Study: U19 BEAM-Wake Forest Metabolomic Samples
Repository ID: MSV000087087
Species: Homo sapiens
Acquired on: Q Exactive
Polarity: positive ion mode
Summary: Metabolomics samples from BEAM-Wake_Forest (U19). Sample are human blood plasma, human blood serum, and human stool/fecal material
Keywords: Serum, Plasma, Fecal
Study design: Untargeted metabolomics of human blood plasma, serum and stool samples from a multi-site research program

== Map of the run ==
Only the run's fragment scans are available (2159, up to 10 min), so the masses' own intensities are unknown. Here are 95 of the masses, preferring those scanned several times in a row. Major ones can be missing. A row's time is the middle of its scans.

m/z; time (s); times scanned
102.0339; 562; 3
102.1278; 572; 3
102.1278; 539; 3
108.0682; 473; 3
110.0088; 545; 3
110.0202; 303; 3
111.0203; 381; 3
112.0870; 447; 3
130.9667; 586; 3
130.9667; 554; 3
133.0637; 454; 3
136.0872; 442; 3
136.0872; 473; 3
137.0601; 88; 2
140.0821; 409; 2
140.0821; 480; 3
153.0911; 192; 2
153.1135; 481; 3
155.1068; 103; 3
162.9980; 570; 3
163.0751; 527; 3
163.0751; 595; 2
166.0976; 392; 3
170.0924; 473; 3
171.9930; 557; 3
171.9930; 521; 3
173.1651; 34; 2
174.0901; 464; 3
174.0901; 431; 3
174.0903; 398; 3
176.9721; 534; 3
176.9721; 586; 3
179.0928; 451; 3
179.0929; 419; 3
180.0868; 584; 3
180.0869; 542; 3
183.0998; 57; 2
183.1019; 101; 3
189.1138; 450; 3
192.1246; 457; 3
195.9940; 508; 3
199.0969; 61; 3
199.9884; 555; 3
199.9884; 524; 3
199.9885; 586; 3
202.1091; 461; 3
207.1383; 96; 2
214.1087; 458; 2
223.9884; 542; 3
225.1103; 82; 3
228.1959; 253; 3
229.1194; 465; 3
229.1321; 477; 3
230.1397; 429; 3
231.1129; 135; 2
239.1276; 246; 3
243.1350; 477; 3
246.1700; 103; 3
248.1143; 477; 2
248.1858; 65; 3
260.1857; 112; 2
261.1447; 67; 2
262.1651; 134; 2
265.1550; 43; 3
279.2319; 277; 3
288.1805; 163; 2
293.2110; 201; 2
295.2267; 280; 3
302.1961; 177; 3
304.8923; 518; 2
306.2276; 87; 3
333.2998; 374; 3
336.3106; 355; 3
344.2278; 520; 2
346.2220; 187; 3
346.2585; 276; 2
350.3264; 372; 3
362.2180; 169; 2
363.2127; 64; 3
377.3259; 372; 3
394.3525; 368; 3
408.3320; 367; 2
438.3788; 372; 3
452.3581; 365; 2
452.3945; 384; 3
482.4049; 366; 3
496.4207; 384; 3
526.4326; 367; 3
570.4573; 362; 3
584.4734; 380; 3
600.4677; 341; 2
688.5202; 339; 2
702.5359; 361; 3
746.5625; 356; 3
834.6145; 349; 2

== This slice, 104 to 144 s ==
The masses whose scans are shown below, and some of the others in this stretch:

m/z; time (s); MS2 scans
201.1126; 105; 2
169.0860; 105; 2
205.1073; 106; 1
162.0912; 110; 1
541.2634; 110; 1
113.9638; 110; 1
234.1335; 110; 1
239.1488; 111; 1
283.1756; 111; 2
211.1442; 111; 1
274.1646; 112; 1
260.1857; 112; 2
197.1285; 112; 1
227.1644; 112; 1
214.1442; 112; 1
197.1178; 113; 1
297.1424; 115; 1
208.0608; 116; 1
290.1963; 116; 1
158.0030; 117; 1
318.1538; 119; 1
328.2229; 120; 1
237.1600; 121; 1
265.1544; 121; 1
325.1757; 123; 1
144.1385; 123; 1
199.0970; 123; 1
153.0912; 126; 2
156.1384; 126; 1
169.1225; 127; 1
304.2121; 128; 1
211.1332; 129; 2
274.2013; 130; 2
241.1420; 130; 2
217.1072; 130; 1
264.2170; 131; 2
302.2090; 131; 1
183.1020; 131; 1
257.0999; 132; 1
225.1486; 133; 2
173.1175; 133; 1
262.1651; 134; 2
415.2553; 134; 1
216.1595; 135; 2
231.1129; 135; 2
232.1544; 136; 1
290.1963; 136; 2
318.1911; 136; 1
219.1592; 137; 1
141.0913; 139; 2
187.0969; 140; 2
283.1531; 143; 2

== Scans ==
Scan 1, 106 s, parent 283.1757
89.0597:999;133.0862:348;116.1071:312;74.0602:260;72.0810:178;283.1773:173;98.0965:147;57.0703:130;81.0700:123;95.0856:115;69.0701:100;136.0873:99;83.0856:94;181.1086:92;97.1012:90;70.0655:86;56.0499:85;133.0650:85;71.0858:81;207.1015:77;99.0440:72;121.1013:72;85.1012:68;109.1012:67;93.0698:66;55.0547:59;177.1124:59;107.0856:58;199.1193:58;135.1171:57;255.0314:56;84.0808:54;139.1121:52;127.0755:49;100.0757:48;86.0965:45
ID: Tentatively Hexaethylene glycol, OCCOCCOCCOCCOCCOCCO or a related isomer (C12H26O7, [M+H]+).
Ranked candidates for C12H26O7 [M+H]+:
  31% Hexaethylene glycol, OCCOCCOCCOCCOCCOCCO
  69% none of these
Peaks:
  283.1773 C12H27O7+ (precursor)
  177.1124 C8H17O4+
  139.1121 C9H15O+
  135.1171 C10H15+
  133.0862 C6H13O3+
  133.0650 C9H9O+
  127.0755 C7H11O2+
  121.1013 C9H13+
  109.1012 C8H13+
  107.0856 C8H11+
  99.0440 C5H7O2+
  97.1012 C7H13+
  95.0856 C7H11+
  93.0698 C7H9+
  89.0597 C4H9O2+
  85.1012 C6H13+
  83.0856 C6H11+
  81.0700 C6H9+
  71.0858 C5H11+
  69.0701 C5H9+
  57.0703 C4H9+
  55.0547 C4H7+

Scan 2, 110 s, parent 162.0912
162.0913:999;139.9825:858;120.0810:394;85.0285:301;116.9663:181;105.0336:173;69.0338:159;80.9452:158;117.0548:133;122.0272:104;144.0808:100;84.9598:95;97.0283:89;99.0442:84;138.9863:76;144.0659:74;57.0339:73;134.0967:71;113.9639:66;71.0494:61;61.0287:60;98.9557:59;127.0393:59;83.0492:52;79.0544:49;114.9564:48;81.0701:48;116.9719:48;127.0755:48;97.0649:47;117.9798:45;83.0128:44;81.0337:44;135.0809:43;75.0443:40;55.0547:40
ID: Tentative composition C10H12NO+. Much of the strong signal is not assigned to this ion.

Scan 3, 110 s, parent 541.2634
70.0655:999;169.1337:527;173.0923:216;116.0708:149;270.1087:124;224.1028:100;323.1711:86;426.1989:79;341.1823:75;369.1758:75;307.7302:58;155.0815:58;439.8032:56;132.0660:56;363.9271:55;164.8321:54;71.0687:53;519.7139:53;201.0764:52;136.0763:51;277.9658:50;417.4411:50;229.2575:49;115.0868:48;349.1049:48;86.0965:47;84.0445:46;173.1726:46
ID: Fragments with one fitting formula: 173.0923 C7H13N2O3+, 169.1337 C9H17N2O+, 155.0815 C7H11N2O2+, 136.0763 C8H10NO+, 132.0660 C5H10NO3+, 116.0708 C5H10NO2+, 70.0655 C4H8N+. Possible markers: 70.0655 (proline immonium).

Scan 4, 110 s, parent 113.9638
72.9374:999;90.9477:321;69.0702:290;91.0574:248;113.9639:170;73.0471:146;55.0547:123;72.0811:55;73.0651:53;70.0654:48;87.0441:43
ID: Reads as iron adduct ion (FeC2H4NO+).

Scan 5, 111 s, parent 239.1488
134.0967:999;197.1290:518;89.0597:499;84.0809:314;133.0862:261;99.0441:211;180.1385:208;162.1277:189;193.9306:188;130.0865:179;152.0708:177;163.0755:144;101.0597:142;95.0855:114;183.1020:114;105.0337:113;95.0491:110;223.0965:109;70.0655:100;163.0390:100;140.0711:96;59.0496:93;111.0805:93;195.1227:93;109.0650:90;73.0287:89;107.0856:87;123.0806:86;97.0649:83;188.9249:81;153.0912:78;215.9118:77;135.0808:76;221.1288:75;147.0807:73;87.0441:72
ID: Fragments with one fitting formula: 152.0708 C8H10NO2+, 140.0711 C7H10NO2+, 134.0967 C9H12N+, 133.0862 C6H13O3+, 130.0865 C6H12NO2+, 89.0597 C4H9O2+, 84.0809 C5H10N+, 70.0655 C4H8N+, 59.0496 C3H7O+. Possible markers: 133.0862 (polyethylene glycol unit), 89.0597 (polyethylene glycol unit), 84.0809 (lysine or pipecolate immonium).

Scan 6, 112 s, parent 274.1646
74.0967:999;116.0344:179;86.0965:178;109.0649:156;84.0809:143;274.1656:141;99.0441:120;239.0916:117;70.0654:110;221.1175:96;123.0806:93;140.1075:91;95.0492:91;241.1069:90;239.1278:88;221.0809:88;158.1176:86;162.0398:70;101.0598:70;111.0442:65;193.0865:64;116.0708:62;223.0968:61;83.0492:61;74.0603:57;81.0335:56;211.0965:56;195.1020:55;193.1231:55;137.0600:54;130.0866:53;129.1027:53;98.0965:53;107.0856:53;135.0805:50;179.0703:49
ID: Tentative composition C13H24NO5+. This scan alone may not settle the call.
Peaks:
  274.1656 C13H24NO5+ (precursor)
  239.1278 C13H19O4+ loss of H2O + NH3
  221.1175 C13H17O3+ loss of 2 H2O + NH3
  211.0965 C11H15O4+
  195.1020 C11H15O3+
  193.1231 C12H17O2+
  193.0865 C11H13O3+
  179.0703 C10H11O3+
  162.0398 C5H8NO5+
  158.1176 C8H16NO2+
  140.1075 C8H14NO+
  137.0600 C8H9O2+
  135.0805 C9H11O+
  130.0866 C6H12NO2+
  123.0806 C8H11O+
  116.0708 C5H10NO2+
  116.0344 C4H6NO3+
  111.0442 C6H7O2+
  109.0649 C7H9O+
  107.0856 C8H11+
  101.0598 C5H9O2+
  99.0441 C5H7O2+
  98.0965 C6H12N+
  95.0492 C6H7O+
  86.0965 C5H12N+
  84.0809 C5H10N+
  83.0492 C5H7O+
  81.0335 C5H5O+
  74.0967 C4H12N+
  74.0603 C3H8NO+
  70.0654 C4H8N+

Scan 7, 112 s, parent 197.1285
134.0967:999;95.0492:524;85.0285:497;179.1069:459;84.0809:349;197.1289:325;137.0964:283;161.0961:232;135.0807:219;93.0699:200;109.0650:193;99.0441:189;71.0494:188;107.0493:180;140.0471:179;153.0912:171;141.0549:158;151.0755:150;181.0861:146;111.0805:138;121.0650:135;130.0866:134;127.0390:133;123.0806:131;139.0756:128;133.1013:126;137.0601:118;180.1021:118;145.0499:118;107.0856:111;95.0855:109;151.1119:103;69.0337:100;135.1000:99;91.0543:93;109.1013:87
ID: Neutral losses: NH3 to 180.1021. Ranked ion formulas (unconfirmed): C10H17N2O2+ 0.82. Under C10H17N2O2+: fragments: 180.1021 C10H14NO2+, 153.0912 C9H13O2+, 151.0755 C9H11O2+, 139.0756 C8H11O2+, 137.0964 C9H13O+, 137.0601 C8H9O2+, 135.0807 C9H11O+, 134.0967 C9H12N+, 130.0866 C6H12NO2+, 123.0806 C8H11O+, 121.0650 C8H9O+, 111.0805 C7H11O+, 109.1013 C8H13+, 109.0650 C7H9O+, 107.0856 C8H11+, 107.0493 C7H7O+, 99.0441 C5H7O2+, 95.0855 C7H11+, 95.0492 C6H7O+, 93.0699 C7H9+, 91.0543 C7H7+, 85.0285 C4H5O2+, 84.0809 C5H10N+, 71.0494 C4H7O+, 69.0337 C4H5O+.

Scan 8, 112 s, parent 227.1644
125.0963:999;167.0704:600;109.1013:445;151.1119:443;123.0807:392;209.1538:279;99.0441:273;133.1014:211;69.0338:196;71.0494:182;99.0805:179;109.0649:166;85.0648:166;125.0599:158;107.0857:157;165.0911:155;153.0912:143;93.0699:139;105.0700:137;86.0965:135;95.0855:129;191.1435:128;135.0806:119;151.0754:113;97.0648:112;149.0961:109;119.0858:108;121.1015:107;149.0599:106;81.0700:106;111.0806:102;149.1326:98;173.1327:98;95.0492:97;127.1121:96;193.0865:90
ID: Neutral losses: H2O to 209.1538, 2 H2O to 191.1435. Fragments with one fitting formula: 153.0912 C9H13O2+, 151.1119 C10H15O+, 149.1326 C11H17+, 127.1121 C8H15O+, 125.0963 C8H13O+, 125.0599 C7H9O2+, 123.0807 C8H11O+, 121.1015 C9H13+, 111.0806 C7H11O+, 109.1013 C8H13+, 109.0649 C7H9O+, 107.0857 C8H11+, 99.0805 C6H11O+, 99.0441 C5H7O2+, 97.0648 C6H9O+, 95.0855 C7H11+, 95.0492 C6H7O+, 93.0699 C7H9+, 85.0648 C5H9O+, 81.0700 C6H9+, 71.0494 C4H7O+, 69.0338 C4H5O+.

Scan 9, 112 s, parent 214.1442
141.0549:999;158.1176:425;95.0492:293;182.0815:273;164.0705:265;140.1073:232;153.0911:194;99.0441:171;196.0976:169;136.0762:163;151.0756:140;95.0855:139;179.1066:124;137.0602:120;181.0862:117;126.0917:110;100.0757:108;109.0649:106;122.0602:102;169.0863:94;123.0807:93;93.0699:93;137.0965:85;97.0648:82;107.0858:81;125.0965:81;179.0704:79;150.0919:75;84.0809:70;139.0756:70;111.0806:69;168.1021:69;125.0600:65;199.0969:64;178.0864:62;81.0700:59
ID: Tentative composition C11H20NO3+.
Peaks:
  179.1066 C11H15O2+ loss of H2O + NH3
  169.0863 C9H13O3+ loss of C2H7N
  168.1021 C9H14NO2+ loss of C2H6O
  158.1176 C8H16NO2+ loss of C3H4O
  153.0911 C9H13O2+ loss of C2H7NO
  151.0756 C9H11O2+
  150.0919 C9H12NO+
  141.0549 C7H9O3+ loss of C4H11N
  139.0756 C8H11O2+ loss of C3H9NO
  137.0965 C9H13O+ loss of C2H7NO2
  137.0602 C8H9O2+
  125.0965 C8H13O+ loss of C3H7NO2
  125.0600 C7H9O2+ loss of C4H11NO
  123.0807 C8H11O+ loss of C3H9NO2
  111.0806 C7H11O+
  109.0649 C7H9O+
  107.0858 C8H11+
  99.0441 C5H7O2+
  97.0648 C6H9O+
  95.0855 C7H11+
  95.0492 C6H7O+
  93.0699 C7H9+
  81.0700 C6H9+

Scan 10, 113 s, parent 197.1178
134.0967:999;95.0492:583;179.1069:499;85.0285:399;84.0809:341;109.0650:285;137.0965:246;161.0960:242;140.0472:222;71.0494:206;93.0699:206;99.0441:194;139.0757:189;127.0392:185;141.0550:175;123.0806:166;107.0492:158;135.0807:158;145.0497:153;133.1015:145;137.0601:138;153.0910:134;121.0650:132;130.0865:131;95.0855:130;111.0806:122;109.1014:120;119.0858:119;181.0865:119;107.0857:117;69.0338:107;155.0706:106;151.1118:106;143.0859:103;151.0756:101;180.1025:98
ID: Neutral losses: H2O to 179.1069, 2 H2O to 161.0960, C4H8 to 141.0550, C2H4O2 to 137.0965. Fragments with one fitting formula: 155.0706 C8H11O3+, 151.1118 C10H15O+, 151.0756 C9H11O2+, 141.0550 C7H9O3+, 139.0757 C8H11O2+, 137.0965 C9H13O+, 137.0601 C8H9O2+, 135.0807 C9H11O+, 134.0967 C9H12N+, 133.1015 C10H13+, 130.0865 C6H12NO2+, 127.0392 C6H7O3+, 123.0806 C8H11O+, 121.0650 C8H9O+, 119.0858 C9H11+, 111.0806 C7H11O+, 109.1014 C8H13+, 109.0650 C7H9O+, 107.0857 C8H11+, 107.0492 C7H7O+, 99.0441 C5H7O2+, 95.0855 C7H11+, 95.0492 C6H7O+, 93.0699 C7H9+, 85.0285 C4H5O2+, 71.0494 C4H7O+, 69.0338 C4H5O+.

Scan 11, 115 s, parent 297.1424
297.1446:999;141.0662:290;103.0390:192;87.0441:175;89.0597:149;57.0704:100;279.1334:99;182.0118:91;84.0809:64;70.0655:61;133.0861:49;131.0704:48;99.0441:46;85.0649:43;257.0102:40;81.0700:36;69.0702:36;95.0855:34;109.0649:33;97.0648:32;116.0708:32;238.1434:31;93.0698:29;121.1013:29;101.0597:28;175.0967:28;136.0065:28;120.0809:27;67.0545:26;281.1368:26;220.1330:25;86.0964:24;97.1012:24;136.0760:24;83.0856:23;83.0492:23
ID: Fragments with one fitting formula: 141.0662 C6H9N2O2+, 133.0861 C6H13O3+, 131.0704 C6H11O3+, 120.0809 C8H10N+, 116.0708 C5H10NO2+, 109.0649 C7H9O+, 103.0390 C4H7O3+, 101.0597 C5H9O2+, 99.0441 C5H7O2+, 97.1012 C7H13+, 97.0648 C6H9O+, 95.0855 C7H11+, 93.0698 C7H9+, 89.0597 C4H9O2+, 87.0441 C4H7O2+, 86.0964 C5H12N+, 85.0649 C5H9O+, 84.0809 C5H10N+, 83.0856 C6H11+, 83.0492 C5H7O+, 81.0700 C6H9+, 70.0655 C4H8N+, 69.0702 C5H9+, 67.0545 C5H7+, 57.0704 C4H9+. Possible markers: 133.0861 (polyethylene glycol unit), 89.0597 (polyethylene glycol unit), 84.0809 (lysine or pipecolate immonium). Ranked ion formulas (unconfirmed): C12H22N2NaO5+ 0.43.

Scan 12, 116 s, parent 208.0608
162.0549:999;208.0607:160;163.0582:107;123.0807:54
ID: Likely formula C10H9NO4 ([M+H]+, ion C10H10NO4+). This scan alone may not settle the call.
Peaks:
  208.0607 C10H10NO4+ (precursor)
  162.0549 C9H8NO2+ loss of CH2O2

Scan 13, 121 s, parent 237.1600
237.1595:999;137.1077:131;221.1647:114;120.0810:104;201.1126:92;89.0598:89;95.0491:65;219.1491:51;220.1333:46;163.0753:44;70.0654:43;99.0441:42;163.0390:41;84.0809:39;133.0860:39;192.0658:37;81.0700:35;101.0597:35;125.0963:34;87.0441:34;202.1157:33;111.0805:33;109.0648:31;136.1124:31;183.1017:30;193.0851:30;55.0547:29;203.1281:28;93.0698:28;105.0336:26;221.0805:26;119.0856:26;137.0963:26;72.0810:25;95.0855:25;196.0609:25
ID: Tentative composition C13H21N2O2+.
Peaks:
  237.1595 C13H21N2O2+ (precursor)
  220.1333 C13H18NO2+ loss of NH3
  219.1491 C13H19N2O+ loss of H2O
  163.0753 C10H11O2+ loss of C3H10N2
  137.1077 C8H13N2+
  137.0963 C9H13O+
  136.1124 C9H14N+
  125.0963 C8H13O+
  120.0810 C8H10N+
  119.0856 C9H11+
  111.0805 C7H11O+
  109.0648 C7H9O+
  105.0336 C7H5O+
  101.0597 C5H9O2+
  99.0441 C5H7O2+
  95.0855 C7H11+
  95.0491 C6H7O+
  93.0698 C7H9+
  87.0441 C4H7O2+
  84.0809 C5H10N+
  81.0700 C6H9+
  72.0810 C4H10N+
  70.0654 C4H8N+
  55.0547 C4H7+

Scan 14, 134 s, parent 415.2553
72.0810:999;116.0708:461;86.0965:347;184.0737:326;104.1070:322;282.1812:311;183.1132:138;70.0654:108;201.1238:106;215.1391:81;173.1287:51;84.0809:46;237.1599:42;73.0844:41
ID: Fragments with one fitting formula: 173.1287 C8H17N2O2+, 116.0708 C5H10NO2+, 104.1070 C5H14NO+, 86.0965 C5H12N+, 72.0810 C4H10N+, 70.0654 C4H8N+. Possible markers: 104.1070 (choline). Ranked ion formulas (unconfirmed): C19H35N4O6+ 0.43.

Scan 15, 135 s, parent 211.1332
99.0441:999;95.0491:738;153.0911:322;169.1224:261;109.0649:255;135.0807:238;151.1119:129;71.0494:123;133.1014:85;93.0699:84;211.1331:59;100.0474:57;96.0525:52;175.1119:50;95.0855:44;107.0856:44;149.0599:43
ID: Ion formula C12H19O3+; adduct and structure open.
Peaks:
  211.1331 C12H19O3+ (precursor)
  175.1119 C12H15O+ loss of 2 H2O
  169.1224 C10H17O2+ loss of C2H2O
  153.0911 C9H13O2+ loss of C3H6O
  151.1119 C10H15O+ loss of C2H4O2
  149.0599 C9H9O2+
  135.0807 C9H11O+ loss of C3H8O2
  133.1014 C10H13+ loss of C2H6O3
  109.0649 C7H9O+
  107.0856 C8H11+
  99.0441 C5H7O2+
  95.0855 C7H11+
  95.0491 C6H7O+
  93.0699 C7H9+
  71.0494 C4H7O+

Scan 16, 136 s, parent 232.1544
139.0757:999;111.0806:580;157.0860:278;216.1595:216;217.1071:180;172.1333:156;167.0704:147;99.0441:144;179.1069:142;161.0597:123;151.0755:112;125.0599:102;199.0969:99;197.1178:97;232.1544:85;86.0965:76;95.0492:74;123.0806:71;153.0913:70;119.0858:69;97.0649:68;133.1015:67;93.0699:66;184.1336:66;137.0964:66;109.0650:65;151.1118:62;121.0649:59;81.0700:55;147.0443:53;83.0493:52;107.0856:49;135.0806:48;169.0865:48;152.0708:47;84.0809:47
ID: Likely formula C11H18O4 ([M+NH4]+, ion C11H22NO4+).
Peaks:
  232.1544 C11H22NO4+ (precursor)
  197.1178 C11H17O3+ loss of H2O + NH3
  184.1336 C10H18NO2+ loss of CH4O2
  179.1069 C11H15O2+ loss of 2 H2O + NH3
  172.1333 C9H18NO2+ loss of C2H4O2
  169.0865 C9H13O3+
  157.0860 C8H13O3+ loss of C3H9NO
  153.0913 C9H13O2+
  152.0708 C8H10NO2+
  151.1118 C10H15O+
  151.0755 C9H11O2+
  139.0757 C8H11O2+
  137.0964 C9H13O+
  135.0806 C9H11O+
  133.1015 C10H13+
  125.0599 C7H9O2+
  123.0806 C8H11O+
  121.0649 C8H9O+
  119.0858 C9H11+
  111.0806 C7H11O+
  109.0650 C7H9O+
  107.0856 C8H11+
  99.0441 C5H7O2+
  97.0649 C6H9O+
  95.0492 C6H7O+
  93.0699 C7H9+
  83.0493 C5H7O+
  81.0700 C6H9+

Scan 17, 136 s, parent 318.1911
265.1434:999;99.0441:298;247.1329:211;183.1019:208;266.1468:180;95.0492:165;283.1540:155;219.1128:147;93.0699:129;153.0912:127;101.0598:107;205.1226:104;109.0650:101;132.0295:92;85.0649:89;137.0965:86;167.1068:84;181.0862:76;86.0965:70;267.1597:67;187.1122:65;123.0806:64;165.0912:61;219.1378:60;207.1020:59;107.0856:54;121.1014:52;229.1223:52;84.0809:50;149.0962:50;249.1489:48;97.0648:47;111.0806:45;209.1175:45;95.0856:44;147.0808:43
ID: Likely formula C15H24O6 ([M+NH4]+, ion C15H28NO6+).
Peaks:
  283.1540 C15H23O5+ loss of H2O + NH3
  265.1434 C15H21O4+ loss of 2 H2O + NH3
  247.1329 C15H19O3+
  229.1223 C15H17O2+
  219.1378 C14H19O2+
  209.1175 C12H17O3+
  207.1020 C12H15O3+
  205.1226 C13H17O2+
  187.1122 C13H15O+
  183.1019 C10H15O3+
  167.1068 C10H15O2+
  165.0912 C10H13O2+
  153.0912 C9H13O2+
  149.0962 C10H13O+
  147.0808 C10H11O+
  137.0965 C9H13O+
  123.0806 C8H11O+
  121.1014 C9H13+
  111.0806 C7H11O+
  109.0650 C7H9O+
  107.0856 C8H11+
  101.0598 C5H9O2+
  99.0441 C5H7O2+
  97.0648 C6H9O+
  95.0856 C7H11+
  95.0492 C6H7O+
  93.0699 C7H9+
  85.0649 C5H9O+

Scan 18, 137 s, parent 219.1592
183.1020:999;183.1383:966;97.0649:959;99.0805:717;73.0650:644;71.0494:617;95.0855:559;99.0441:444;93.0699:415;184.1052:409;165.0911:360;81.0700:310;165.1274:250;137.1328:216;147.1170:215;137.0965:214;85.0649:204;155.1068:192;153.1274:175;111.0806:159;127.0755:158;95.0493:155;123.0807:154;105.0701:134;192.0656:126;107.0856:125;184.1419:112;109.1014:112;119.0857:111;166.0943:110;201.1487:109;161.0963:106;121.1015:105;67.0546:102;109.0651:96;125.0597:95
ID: Likely formula C11H22O4 ([M+H]+, ion C11H23O4+).
Peaks:
  201.1487 C11H21O3+ loss of H2O
  183.1383 C11H19O2+ loss of 2 H2O
  165.1274 C11H17O+ loss of 3 H2O
  155.1068 C9H15O2+
  153.1274 C10H17O+
  147.1170 C11H15+
  137.1328 C10H17+
  137.0965 C9H13O+
  123.0807 C8H11O+
  121.1015 C9H13+
  119.0857 C9H11+
  111.0806 C7H11O+
  109.1014 C8H13+
  109.0651 C7H9O+
  107.0856 C8H11+
  105.0701 C8H9+
  99.0805 C6H11O+
  99.0441 C5H7O2+
  97.0649 C6H9O+
  95.0855 C7H11+
  95.0493 C6H7O+
  93.0699 C7H9+
  85.0649 C5H9O+
  81.0700 C6H9+
  73.0650 C4H9O+
  71.0494 C4H7O+
  67.0546 C5H7+

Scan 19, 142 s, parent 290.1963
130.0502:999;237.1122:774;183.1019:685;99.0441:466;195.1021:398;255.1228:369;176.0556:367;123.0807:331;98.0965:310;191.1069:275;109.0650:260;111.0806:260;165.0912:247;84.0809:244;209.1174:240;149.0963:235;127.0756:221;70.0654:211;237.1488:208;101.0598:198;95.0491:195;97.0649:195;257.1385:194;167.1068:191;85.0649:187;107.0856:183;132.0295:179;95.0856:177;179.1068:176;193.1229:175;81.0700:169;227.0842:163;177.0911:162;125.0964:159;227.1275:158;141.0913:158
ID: Tentative composition C14H28NO5+.
Peaks:
  237.1488 C14H21O3+ loss of 2 H2O + NH3
  227.1275 C12H19O4+
  209.1174 C12H17O3+
  195.1021 C11H15O3+
  193.1229 C12H17O2+
  191.1069 C12H15O2+
  179.1068 C11H15O2+
  177.0911 C11H13O2+
  176.0556 C6H10NO5+
  149.0963 C10H13O+
  141.0913 C8H13O2+
  132.0295 C4H6NO4+
  130.0502 C5H8NO3+
  127.0756 C7H11O2+
  125.0964 C8H13O+
  123.0807 C8H11O+
  111.0806 C7H11O+
  109.0650 C7H9O+
  107.0856 C8H11+
  101.0598 C5H9O2+
  99.0441 C5H7O2+
  98.0965 C6H12N+
  97.0649 C6H9O+
  95.0856 C7H11+
  95.0491 C6H7O+
  85.0649 C5H9O+
  84.0809 C5H10N+
  81.0700 C6H9+
  70.0654 C4H8N+

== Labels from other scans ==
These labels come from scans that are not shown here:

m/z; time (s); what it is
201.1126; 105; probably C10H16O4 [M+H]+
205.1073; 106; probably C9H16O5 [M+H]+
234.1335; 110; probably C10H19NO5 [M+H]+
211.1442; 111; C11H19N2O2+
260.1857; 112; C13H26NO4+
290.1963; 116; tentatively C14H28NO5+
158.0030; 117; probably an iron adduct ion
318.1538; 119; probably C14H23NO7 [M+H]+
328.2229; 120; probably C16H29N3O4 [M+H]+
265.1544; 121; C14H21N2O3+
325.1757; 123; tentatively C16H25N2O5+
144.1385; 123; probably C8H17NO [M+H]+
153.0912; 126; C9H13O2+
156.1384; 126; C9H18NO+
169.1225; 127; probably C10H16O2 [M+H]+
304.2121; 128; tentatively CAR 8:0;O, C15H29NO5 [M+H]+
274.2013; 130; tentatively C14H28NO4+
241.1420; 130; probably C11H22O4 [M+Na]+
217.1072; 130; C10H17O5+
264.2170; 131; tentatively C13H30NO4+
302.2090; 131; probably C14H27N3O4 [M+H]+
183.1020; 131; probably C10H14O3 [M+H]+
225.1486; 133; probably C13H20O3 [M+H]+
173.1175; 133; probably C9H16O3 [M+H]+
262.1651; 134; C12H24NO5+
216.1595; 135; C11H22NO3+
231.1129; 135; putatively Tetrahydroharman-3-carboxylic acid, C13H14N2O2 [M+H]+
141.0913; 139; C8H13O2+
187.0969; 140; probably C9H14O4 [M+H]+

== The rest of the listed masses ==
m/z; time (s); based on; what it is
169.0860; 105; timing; probably [M+H-2H2O]+ of the molecule that gives 205.1073 (C9H16O5)
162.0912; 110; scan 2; tentatively C10H12NO+ (the spectrum may be mixed)
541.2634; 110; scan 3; unlabelled
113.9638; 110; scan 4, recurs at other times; probably an iron adduct ion (perhaps background, or a peak's tail)
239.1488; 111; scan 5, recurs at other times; unlabelled (perhaps background, or a peak's tail)
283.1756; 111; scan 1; tentatively Hexaethylene glycol or an isomer, C12H26O7 [M+H]+, usually a lab contaminant
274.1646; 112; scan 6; tentatively C13H24NO5+
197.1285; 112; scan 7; unlabelled
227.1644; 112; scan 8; unlabelled
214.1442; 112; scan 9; tentatively C11H20NO3+
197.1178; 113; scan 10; unlabelled
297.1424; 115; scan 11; unlabelled
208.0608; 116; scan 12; probably C10H9NO4 [M+H]+
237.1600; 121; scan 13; tentatively C13H21N2O2+
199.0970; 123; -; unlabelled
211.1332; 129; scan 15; C12H19O3+
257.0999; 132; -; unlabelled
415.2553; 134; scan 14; unlabelled
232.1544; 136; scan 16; probably C11H18O4 [M+NH4]+
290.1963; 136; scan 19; tentatively C14H28NO5+
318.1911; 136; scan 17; probably C15H24O6 [M+NH4]+
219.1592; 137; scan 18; probably C11H22O4 [M+H]+
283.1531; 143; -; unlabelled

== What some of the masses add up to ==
- At 106 s, 2 masses probably come from one molecule, C9H16O5: 205.1073 [M+H]+ and 169.0860 [M+H-2H2O]+.